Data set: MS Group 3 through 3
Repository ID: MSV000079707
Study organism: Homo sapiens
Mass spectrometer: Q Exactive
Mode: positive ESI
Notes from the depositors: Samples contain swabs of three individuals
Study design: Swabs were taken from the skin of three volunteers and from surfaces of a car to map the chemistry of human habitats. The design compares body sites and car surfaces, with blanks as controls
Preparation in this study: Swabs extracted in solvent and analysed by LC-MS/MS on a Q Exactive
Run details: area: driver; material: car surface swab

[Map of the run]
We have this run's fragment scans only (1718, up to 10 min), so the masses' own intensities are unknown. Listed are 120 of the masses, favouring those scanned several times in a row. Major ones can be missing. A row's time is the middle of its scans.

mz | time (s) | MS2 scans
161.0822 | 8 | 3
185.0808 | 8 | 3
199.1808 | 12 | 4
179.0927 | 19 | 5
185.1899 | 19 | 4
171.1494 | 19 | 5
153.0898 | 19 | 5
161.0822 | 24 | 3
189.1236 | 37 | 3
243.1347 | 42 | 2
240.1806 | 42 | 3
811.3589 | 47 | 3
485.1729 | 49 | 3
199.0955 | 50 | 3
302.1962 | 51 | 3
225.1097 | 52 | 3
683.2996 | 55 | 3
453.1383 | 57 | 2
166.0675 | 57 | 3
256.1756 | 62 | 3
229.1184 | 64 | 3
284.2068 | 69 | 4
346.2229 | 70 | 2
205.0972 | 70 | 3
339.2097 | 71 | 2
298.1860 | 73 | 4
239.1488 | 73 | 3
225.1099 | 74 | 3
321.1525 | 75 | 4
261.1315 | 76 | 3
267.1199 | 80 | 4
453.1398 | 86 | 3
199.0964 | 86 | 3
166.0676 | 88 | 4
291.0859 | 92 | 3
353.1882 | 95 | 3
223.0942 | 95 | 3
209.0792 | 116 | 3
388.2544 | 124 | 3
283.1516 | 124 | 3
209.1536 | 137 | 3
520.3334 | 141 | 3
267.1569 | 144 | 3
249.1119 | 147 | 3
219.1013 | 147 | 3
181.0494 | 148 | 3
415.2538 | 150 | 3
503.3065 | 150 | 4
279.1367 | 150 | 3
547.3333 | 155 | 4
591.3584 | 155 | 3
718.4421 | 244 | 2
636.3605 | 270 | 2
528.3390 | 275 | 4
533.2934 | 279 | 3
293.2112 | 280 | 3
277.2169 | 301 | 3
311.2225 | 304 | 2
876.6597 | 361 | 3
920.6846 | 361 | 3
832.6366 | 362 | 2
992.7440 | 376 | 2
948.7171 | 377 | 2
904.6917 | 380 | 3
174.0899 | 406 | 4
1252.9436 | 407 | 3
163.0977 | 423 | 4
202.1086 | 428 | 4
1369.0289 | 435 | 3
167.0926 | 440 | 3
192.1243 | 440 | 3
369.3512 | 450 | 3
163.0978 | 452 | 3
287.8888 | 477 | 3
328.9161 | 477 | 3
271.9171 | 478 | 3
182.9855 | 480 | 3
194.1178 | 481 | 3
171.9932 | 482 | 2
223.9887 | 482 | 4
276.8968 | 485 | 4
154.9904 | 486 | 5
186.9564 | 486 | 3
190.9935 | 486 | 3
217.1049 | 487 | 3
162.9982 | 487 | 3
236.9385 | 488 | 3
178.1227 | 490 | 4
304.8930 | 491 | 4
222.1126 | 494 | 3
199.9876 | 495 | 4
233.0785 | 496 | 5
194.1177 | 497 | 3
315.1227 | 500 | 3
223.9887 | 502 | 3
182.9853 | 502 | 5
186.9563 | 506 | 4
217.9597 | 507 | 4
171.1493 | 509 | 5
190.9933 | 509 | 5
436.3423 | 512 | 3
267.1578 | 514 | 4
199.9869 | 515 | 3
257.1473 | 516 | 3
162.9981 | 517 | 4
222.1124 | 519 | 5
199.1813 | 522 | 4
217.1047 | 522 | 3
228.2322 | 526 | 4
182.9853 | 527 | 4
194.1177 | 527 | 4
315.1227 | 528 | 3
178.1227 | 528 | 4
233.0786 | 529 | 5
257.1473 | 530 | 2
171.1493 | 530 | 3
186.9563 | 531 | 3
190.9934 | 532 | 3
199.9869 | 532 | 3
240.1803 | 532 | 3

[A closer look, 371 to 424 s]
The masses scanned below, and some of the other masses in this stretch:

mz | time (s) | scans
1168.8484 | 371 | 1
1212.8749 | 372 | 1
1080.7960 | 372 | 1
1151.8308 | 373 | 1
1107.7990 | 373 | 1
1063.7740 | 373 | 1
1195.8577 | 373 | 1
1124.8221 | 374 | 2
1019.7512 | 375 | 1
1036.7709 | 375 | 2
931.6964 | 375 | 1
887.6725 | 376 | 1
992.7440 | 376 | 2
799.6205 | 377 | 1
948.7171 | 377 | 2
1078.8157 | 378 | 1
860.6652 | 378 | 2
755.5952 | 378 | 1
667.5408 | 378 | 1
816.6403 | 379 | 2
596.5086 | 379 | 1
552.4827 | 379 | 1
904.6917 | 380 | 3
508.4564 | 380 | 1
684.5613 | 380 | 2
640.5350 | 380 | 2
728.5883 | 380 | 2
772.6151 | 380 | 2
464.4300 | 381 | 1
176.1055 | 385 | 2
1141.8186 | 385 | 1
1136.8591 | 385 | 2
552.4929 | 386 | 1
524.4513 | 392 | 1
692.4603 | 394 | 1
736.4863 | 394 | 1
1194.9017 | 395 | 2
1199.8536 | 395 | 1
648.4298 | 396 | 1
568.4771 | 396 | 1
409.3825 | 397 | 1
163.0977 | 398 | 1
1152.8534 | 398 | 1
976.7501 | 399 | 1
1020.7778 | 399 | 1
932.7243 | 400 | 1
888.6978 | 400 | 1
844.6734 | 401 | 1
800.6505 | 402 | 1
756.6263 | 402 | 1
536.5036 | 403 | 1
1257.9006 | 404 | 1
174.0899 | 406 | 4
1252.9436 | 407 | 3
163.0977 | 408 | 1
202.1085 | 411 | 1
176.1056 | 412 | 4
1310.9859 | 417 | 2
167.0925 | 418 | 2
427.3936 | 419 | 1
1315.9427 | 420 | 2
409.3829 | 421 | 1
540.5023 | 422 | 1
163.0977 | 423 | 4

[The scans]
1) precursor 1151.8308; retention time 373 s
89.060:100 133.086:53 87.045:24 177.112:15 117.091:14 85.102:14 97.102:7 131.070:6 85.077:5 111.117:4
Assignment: Fragments with one fitting formula: 131.070 C6H11O3+, 117.091 C6H13O2+, 97.102 C7H13+, 89.060 C4H9O2+, 87.045 C4H7O2+, 85.102 C6H13+.

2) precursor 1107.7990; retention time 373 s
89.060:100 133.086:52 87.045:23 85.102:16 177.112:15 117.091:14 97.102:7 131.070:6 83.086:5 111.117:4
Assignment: Ion formula probably C56H115O20+. Another ion of the same compound would help confirm this. (p = 0.77).
Peak assignments: 83.086: C6H11+; 85.102: C6H13+; 87.045: C4H7O2+; 89.060: C4H9O2+; 97.102: C7H13+; 111.117: C8H15+; 117.091: C6H13O2+; 131.070: C6H11O3+

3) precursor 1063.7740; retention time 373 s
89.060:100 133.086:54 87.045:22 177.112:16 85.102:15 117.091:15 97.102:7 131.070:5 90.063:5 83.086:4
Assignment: Ion formula probably C54H111O19+. Another ion of the same compound would help confirm this. (p = 0.82).
Peak assignments: 83.086: C6H11+; 85.102: C6H13+; 87.045: C4H7O2+; 89.060: C4H9O2+; 97.102: C7H13+; 117.091: C6H13O2+; 131.070: C6H11O3+

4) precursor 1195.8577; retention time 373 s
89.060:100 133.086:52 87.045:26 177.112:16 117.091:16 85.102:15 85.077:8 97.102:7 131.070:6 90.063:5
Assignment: Fragments with one fitting formula: 117.091 C6H13O2+, 97.102 C7H13+, 89.060 C4H9O2+, 87.045 C4H7O2+, 85.102 C6H13+, 85.077 C4H9N2+.

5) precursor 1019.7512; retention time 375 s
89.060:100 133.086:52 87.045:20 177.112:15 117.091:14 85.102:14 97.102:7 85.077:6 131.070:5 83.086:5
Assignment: Fragments with one fitting formula: 131.070 C6H11O3+, 117.091 C6H13O2+, 97.102 C7H13+, 89.060 C4H9O2+, 87.045 C4H7O2+, 85.102 C6H13+, 85.077 C4H9N2+.

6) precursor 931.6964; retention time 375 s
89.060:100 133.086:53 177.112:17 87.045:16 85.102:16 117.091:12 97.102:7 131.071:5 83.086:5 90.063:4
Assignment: [M+H]+ of C48H98O16; a weak lead is CCCCCCCCCCCCCCCCCCOCCOCCOCCOCCOCCOCCOCCOCCOCCOCCOCCOCCOCCOCCOCCO or something close to it. (p = 0.50).
Peak assignments: 83.086: C6H11+; 85.102: C6H13+; 87.045: C4H7O2+; 89.060: C4H9O2+; 97.102: C7H13+; 117.091: C6H13O2+; 131.071: C6H11O3+
Candidates for C48H98O16 [M+H]+, with the chance of each: CCCCCCCCCCCCCCCCCCOCCOCCOCCOCCOCCOCCOCCOCCOCCOCCOCCOCCOCCOCCOCCO, p=39%; none of these, p=61%

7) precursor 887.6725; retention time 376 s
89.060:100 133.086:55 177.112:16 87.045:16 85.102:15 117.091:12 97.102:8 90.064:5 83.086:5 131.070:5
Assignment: Fragments with one fitting formula: 117.091 C6H13O2+, 97.102 C7H13+, 89.060 C4H9O2+, 87.045 C4H7O2+, 85.102 C6H13+.

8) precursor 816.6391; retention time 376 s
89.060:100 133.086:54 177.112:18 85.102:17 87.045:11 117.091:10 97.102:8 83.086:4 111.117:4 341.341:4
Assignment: Ion C42H90NO13+, likely [M+NH4]+ of C42H86O13; structure open. (p = 0.97).
Peak assignments: 83.086: C6H11+; 85.102: C6H13+; 87.045: C4H7O2+; 89.060: C4H9O2+; 97.102: C7H13+; 117.091: C6H13O2+

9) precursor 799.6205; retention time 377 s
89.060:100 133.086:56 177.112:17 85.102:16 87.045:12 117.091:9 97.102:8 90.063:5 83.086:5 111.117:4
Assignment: Fragments with one fitting formula: 117.091 C6H13O2+, 97.102 C7H13+, 89.060 C4H9O2+, 87.045 C4H7O2+, 85.102 C6H13+.

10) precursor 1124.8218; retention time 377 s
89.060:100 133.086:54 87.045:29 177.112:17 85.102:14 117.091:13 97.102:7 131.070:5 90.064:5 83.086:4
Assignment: [M+NH4]+ of C56H114O20; a weak lead is CCCCCCCCCCCCCCCCCCOCCOCCOCCOCCOCCOCCOCCOCCOCCOCCOCCOCCOCCOCCOCCOCCOCCOCCOCCO or something close to it. (p = 0.51).
Peak assignments: 83.086: C6H11+; 85.102: C6H13+; 87.045: C4H7O2+; 89.060: C4H9O2+; 97.102: C7H13+; 117.091: C6H13O2+; 131.070: C6H11O3+
Candidates for C56H114O20 [M+NH4]+, with the chance of each: CCCCCCCCCCCCCCCCCCOCCOCCOCCOCCOCCOCCOCCOCCOCCOCCOCCOCCOCCOCCOCCOCCOCCOCCOCCO, p=41%; none of these, p=59%

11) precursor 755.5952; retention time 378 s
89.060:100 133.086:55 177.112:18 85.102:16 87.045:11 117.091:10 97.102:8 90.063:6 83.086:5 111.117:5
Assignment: Ion formula probably C39H83N2O11+. Another ion of the same compound would help confirm this. (p = 0.56).
Peak assignments: 83.086: C6H11+; 85.102: C6H13+; 87.045: C4H7O2+; 97.102: C7H13+; 111.117: C8H15+; 117.091: C6H13O2+

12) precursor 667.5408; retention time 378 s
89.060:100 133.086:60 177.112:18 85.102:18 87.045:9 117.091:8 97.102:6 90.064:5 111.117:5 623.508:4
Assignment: Fragments with one fitting formula: 117.091 C6H13O2+, 97.102 C7H13+, 89.060 C4H9O2+, 87.045 C4H7O2+, 85.102 C6H13+.

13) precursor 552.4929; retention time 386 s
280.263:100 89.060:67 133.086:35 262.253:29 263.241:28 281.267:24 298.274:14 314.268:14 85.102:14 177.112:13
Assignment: Fragments with one fitting formula: 89.060 C4H9O2+, 85.102 C6H13+.

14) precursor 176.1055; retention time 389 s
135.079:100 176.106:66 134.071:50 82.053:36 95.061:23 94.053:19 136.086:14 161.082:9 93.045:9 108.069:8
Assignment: Fragments with one fitting formula: 134.071 C7H8N3+.

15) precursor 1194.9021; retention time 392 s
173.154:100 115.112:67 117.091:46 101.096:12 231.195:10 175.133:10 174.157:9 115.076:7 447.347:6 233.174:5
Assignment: Fragments with one fitting formula: 117.091 C6H13O2+, 115.112 C7H15O+, 115.076 C6H11O2+, 101.096 C6H13O+.

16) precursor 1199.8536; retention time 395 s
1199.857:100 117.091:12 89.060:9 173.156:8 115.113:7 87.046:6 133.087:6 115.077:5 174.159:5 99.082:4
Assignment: Fragments with one fitting formula: 117.091 C6H13O2+, 89.060 C4H9O2+.

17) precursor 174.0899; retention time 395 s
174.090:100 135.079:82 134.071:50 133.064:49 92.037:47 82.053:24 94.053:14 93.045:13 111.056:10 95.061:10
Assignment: Fragments with one fitting formula: 134.071 C7H8N3+, 95.061 C5H7N2+.

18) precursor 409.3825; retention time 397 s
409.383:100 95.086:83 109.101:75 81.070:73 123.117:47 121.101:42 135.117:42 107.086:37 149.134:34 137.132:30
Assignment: Ion formula C30H49+; adduct and structure open. (p = 1.00).
Peak assignments: 81.070: C6H9+; 95.086: C7H11+; 107.086: C8H11+; 109.101: C8H13+; 121.101: C9H13+; 123.117: C9H15+; 135.117: C10H15+; 137.132: C10H17+; 409.383: C30H49+ (precursor)

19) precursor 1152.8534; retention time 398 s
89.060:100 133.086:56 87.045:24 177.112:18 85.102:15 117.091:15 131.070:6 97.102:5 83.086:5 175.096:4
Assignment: Fragments with one fitting formula: 131.070 C6H11O3+, 117.091 C6H13O2+, 89.060 C4H9O2+, 87.045 C4H7O2+, 85.102 C6H13+.

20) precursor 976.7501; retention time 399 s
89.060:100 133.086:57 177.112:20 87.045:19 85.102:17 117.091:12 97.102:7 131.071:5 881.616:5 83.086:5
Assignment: Fragments with one fitting formula: 131.071 C6H11O3+, 117.091 C6H13O2+, 97.102 C7H13+, 89.060 C4H9O2+, 87.045 C4H7O2+, 85.102 C6H13+.

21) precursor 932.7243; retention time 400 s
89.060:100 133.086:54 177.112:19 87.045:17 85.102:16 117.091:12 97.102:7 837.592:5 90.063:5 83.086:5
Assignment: Ion formula probably C48H102NO15+. (p = 0.72).
Peak assignments: 83.086: C6H11+; 85.102: C6H13+; 87.045: C4H7O2+; 89.060: C4H9O2+; 97.102: C7H13+; 117.091: C6H13O2+

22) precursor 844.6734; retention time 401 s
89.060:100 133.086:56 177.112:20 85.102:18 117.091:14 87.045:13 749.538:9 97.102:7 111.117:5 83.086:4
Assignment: Ion C44H94NO13+, likely [M+NH4]+ of C44H90O13; structure open. (p = 0.92).
Peak assignments: 83.086: C6H11+; 85.102: C6H13+; 87.045: C4H7O2+; 97.102: C7H13+; 111.117: C8H15+; 117.091: C6H13O2+
Candidates for C44H90O13 [M+NH4]+, with the chance of each: CCCCCCCCCCCCCCOCC(C)OCC(C)OCC(C)OCC(C)OCC(C)OCC(C)OCCOCCOCCOCCOCCOCCO, p=11%; none of these, p=89%

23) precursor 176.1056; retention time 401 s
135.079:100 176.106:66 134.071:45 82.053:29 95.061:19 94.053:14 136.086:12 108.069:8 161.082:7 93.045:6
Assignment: Fragments with one fitting formula: 134.071 C7H8N3+.

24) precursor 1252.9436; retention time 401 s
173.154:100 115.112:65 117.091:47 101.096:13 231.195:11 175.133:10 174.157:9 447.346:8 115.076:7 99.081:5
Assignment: Fragments with one fitting formula: 117.091 C6H13O2+, 115.112 C7H15O+, 115.076 C6H11O2+, 101.096 C6H13O+, 99.081 C6H11O+.

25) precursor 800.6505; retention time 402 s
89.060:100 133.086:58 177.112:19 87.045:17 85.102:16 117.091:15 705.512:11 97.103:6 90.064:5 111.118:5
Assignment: Ion C42H90NO12+, likely [M+NH4]+ of C42H86O12; structure open. (p = 0.89).
Peak assignments: 85.102: C6H13+; 117.091: C6H13O2+
Candidates for C42H86O12 [M+NH4]+, with the chance of each: CCCCCCCCCCCCCCOCC(C)OCC(C)OCC(C)OCC(C)OCC(C)OCC(C)OCCOCCOCCOCCOCCO, p=25%; none of these, p=75%

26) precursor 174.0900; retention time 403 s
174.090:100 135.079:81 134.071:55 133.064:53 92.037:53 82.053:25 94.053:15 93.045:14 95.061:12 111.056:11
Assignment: Fragments with one fitting formula: 134.071 C7H8N3+, 95.061 C5H7N2+.

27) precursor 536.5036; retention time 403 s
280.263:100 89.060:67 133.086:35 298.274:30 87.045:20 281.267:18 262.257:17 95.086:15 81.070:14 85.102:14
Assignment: Ion formula C34H66NO3+; adduct and structure open. (p = 0.93).
Peak assignments: 81.070: C6H9+; 85.102: C6H13+; 87.045: C4H7O2+; 95.086: C7H11+; 280.263: C18H34NO+; 298.274: C18H36NO2+

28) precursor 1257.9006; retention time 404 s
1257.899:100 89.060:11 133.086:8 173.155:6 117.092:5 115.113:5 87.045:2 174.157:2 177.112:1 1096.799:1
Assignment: Fragments with one fitting formula: 117.092 C6H13O2+, 115.113 C7H15O+, 89.060 C4H9O2+, 87.045 C4H7O2+.

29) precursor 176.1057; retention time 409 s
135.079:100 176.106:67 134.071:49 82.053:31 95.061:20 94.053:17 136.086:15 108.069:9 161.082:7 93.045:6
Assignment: Fragments with one fitting formula: 136.086 C7H10N3+, 134.071 C7H8N3+.

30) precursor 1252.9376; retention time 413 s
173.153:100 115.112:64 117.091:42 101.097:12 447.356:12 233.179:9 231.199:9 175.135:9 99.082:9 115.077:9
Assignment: Fragments with one fitting formula: 117.091 C6H13O2+, 115.112 C7H15O+.

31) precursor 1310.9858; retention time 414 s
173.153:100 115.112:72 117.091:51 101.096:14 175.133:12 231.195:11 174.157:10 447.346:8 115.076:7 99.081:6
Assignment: Fragments with one fitting formula: 117.091 C6H13O2+, 115.112 C7H15O+, 115.076 C6H11O2+, 101.096 C6H13O+, 99.081 C6H11O+.

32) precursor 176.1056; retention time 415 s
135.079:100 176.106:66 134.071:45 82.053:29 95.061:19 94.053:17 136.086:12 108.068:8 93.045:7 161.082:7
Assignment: Fragments with one fitting formula: 134.071 C7H8N3+.

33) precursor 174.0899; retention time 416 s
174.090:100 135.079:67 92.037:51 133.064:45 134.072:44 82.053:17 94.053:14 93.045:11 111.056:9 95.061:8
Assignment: Fragments with one fitting formula: 134.072 C7H8N3+, 95.061 C5H7N2+.

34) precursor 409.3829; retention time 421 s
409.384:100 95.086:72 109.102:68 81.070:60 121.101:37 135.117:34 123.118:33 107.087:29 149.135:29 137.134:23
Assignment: Ion formula C30H49+; adduct and structure open. Another ion of the same compound would help confirm this.

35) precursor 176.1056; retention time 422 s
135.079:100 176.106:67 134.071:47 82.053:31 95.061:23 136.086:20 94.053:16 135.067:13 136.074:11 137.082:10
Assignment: Fragments with one fitting formula: 136.086 C7H10N3+, 134.071 C7H8N3+.

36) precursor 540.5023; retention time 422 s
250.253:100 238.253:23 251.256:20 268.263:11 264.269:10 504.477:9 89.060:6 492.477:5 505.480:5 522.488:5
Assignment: Ion formula C33H66NO4+; adduct and structure open. (p = 1.00).
Peak assignments: 238.253: C16H32N+; 250.253: C17H32N+; 264.269: C18H34N+; 268.263: C17H34NO+; 492.477: C32H62NO2+ (CH4O2 lost); 504.477: C33H62NO2+ (2 H2O lost); 522.488: C33H64NO3+ (H2O lost)

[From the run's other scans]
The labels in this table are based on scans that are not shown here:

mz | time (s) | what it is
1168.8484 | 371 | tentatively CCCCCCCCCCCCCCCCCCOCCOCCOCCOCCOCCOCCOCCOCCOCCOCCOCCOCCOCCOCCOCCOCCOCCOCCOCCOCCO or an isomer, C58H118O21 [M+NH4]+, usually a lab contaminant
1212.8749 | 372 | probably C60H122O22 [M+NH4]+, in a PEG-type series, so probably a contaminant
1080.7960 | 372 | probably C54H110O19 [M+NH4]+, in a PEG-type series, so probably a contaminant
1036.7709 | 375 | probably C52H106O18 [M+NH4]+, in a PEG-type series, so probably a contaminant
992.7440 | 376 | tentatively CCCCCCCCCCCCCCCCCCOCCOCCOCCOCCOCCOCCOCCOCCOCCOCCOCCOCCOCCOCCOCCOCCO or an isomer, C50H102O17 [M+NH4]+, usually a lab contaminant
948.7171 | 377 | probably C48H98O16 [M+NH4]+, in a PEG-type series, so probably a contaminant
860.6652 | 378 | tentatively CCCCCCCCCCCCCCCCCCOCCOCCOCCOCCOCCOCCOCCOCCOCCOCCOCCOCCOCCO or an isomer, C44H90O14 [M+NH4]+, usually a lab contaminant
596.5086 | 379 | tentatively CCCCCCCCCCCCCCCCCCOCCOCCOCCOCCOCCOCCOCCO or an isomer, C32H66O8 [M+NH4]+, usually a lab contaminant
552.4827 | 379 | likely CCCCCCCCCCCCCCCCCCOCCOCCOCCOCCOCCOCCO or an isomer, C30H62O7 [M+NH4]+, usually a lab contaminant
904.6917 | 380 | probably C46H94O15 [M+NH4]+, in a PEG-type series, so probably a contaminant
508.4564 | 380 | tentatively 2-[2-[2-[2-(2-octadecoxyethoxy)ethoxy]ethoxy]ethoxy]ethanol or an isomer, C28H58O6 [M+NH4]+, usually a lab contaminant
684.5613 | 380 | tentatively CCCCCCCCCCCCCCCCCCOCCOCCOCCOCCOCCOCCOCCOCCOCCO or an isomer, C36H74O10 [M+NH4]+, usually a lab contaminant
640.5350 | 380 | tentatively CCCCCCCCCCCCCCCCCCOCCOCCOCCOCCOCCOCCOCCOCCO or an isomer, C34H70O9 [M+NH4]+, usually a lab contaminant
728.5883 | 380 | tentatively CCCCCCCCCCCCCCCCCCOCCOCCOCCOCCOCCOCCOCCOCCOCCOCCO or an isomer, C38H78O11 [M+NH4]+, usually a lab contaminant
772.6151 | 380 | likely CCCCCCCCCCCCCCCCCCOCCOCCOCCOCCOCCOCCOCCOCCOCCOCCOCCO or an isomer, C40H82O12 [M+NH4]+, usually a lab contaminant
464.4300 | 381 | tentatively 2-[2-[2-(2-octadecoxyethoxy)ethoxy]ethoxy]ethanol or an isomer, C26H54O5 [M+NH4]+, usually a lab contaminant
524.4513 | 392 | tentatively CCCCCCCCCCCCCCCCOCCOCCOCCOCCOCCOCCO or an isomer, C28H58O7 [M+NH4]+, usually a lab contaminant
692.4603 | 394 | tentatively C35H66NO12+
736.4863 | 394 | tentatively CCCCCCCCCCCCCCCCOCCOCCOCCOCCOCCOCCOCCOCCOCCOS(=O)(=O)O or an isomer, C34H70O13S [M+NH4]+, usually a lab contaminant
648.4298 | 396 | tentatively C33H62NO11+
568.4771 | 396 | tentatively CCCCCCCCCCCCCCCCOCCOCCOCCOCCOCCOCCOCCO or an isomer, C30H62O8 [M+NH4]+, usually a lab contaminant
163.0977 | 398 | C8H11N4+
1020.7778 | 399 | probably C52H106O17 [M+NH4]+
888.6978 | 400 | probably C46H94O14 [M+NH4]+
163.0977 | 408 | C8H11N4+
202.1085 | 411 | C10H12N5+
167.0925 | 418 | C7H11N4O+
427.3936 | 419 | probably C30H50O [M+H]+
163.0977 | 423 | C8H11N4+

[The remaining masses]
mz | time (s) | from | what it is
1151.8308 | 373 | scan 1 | unknown
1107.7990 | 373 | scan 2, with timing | probably [M+H]+ of the molecule that gives 1124.8221 (C56H114O20), usually a lab contaminant
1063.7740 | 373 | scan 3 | tentatively C54H111O19+
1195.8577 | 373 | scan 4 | unknown
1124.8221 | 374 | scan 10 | tentatively CCCCCCCCCCCCCCCCCCOCCOCCOCCOCCOCCOCCOCCOCCOCCOCCOCCOCCOCCOCCOCCOCCOCCOCCOCCO or an isomer, C56H114O20 [M+NH4]+, usually a lab contaminant
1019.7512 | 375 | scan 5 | unknown
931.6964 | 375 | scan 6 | tentatively CCCCCCCCCCCCCCCCCCOCCOCCOCCOCCOCCOCCOCCOCCOCCOCCOCCOCCOCCOCCOCCO or an isomer, C48H98O16 [M+H]+, usually a lab contaminant
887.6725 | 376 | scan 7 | unknown
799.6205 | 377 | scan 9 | unknown
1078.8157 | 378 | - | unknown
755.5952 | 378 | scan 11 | tentatively C39H83N2O11+
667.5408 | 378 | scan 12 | unknown
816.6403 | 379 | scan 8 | probably C42H86O13 [M+NH4]+, in a PEG-type series, so probably a contaminant
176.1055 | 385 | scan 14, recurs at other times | unknown (perhaps background, or a peak's tail)
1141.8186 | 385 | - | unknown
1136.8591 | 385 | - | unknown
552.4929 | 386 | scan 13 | unknown
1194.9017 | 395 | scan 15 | unknown
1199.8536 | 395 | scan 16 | unknown
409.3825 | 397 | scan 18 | C30H49+
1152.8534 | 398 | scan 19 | unknown
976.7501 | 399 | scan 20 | unknown
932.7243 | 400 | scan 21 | tentatively C48H102NO15+
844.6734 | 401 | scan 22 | probably C44H90O13 [M+NH4]+
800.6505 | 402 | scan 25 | probably C42H86O12 [M+NH4]+
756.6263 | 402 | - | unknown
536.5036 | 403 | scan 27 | C34H66NO3+
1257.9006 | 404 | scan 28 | unknown
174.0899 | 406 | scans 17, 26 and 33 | unknown
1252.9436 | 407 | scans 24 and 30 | unknown
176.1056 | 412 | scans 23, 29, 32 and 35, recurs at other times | unknown (perhaps background, or a peak's tail)
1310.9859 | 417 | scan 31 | unknown
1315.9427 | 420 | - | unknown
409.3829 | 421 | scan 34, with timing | probably [M+H-H2O]+ of the molecule that gives 427.3936 (C30H50O)
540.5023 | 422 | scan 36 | C33H66NO4+

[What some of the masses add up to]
- At 374 s, 2 masses probably come from one molecule, tentatively CCCCCCCCCCCCCCCCCCOCCOCCOCCOCCOCCOCCOCCOCCOCCOCCOCCOCCOCCOCCOCCOCCOCCOCCOCCO or an isomer (C56H114O20), usually a lab contaminant: 1124.8221 [M+NH4]+ and 1107.7990 [M+H]+.
- At 419 s, 2 masses probably come from one molecule, C30H50O: 427.3936 [M+H]+ and 409.3829 [M+H-H2O]+.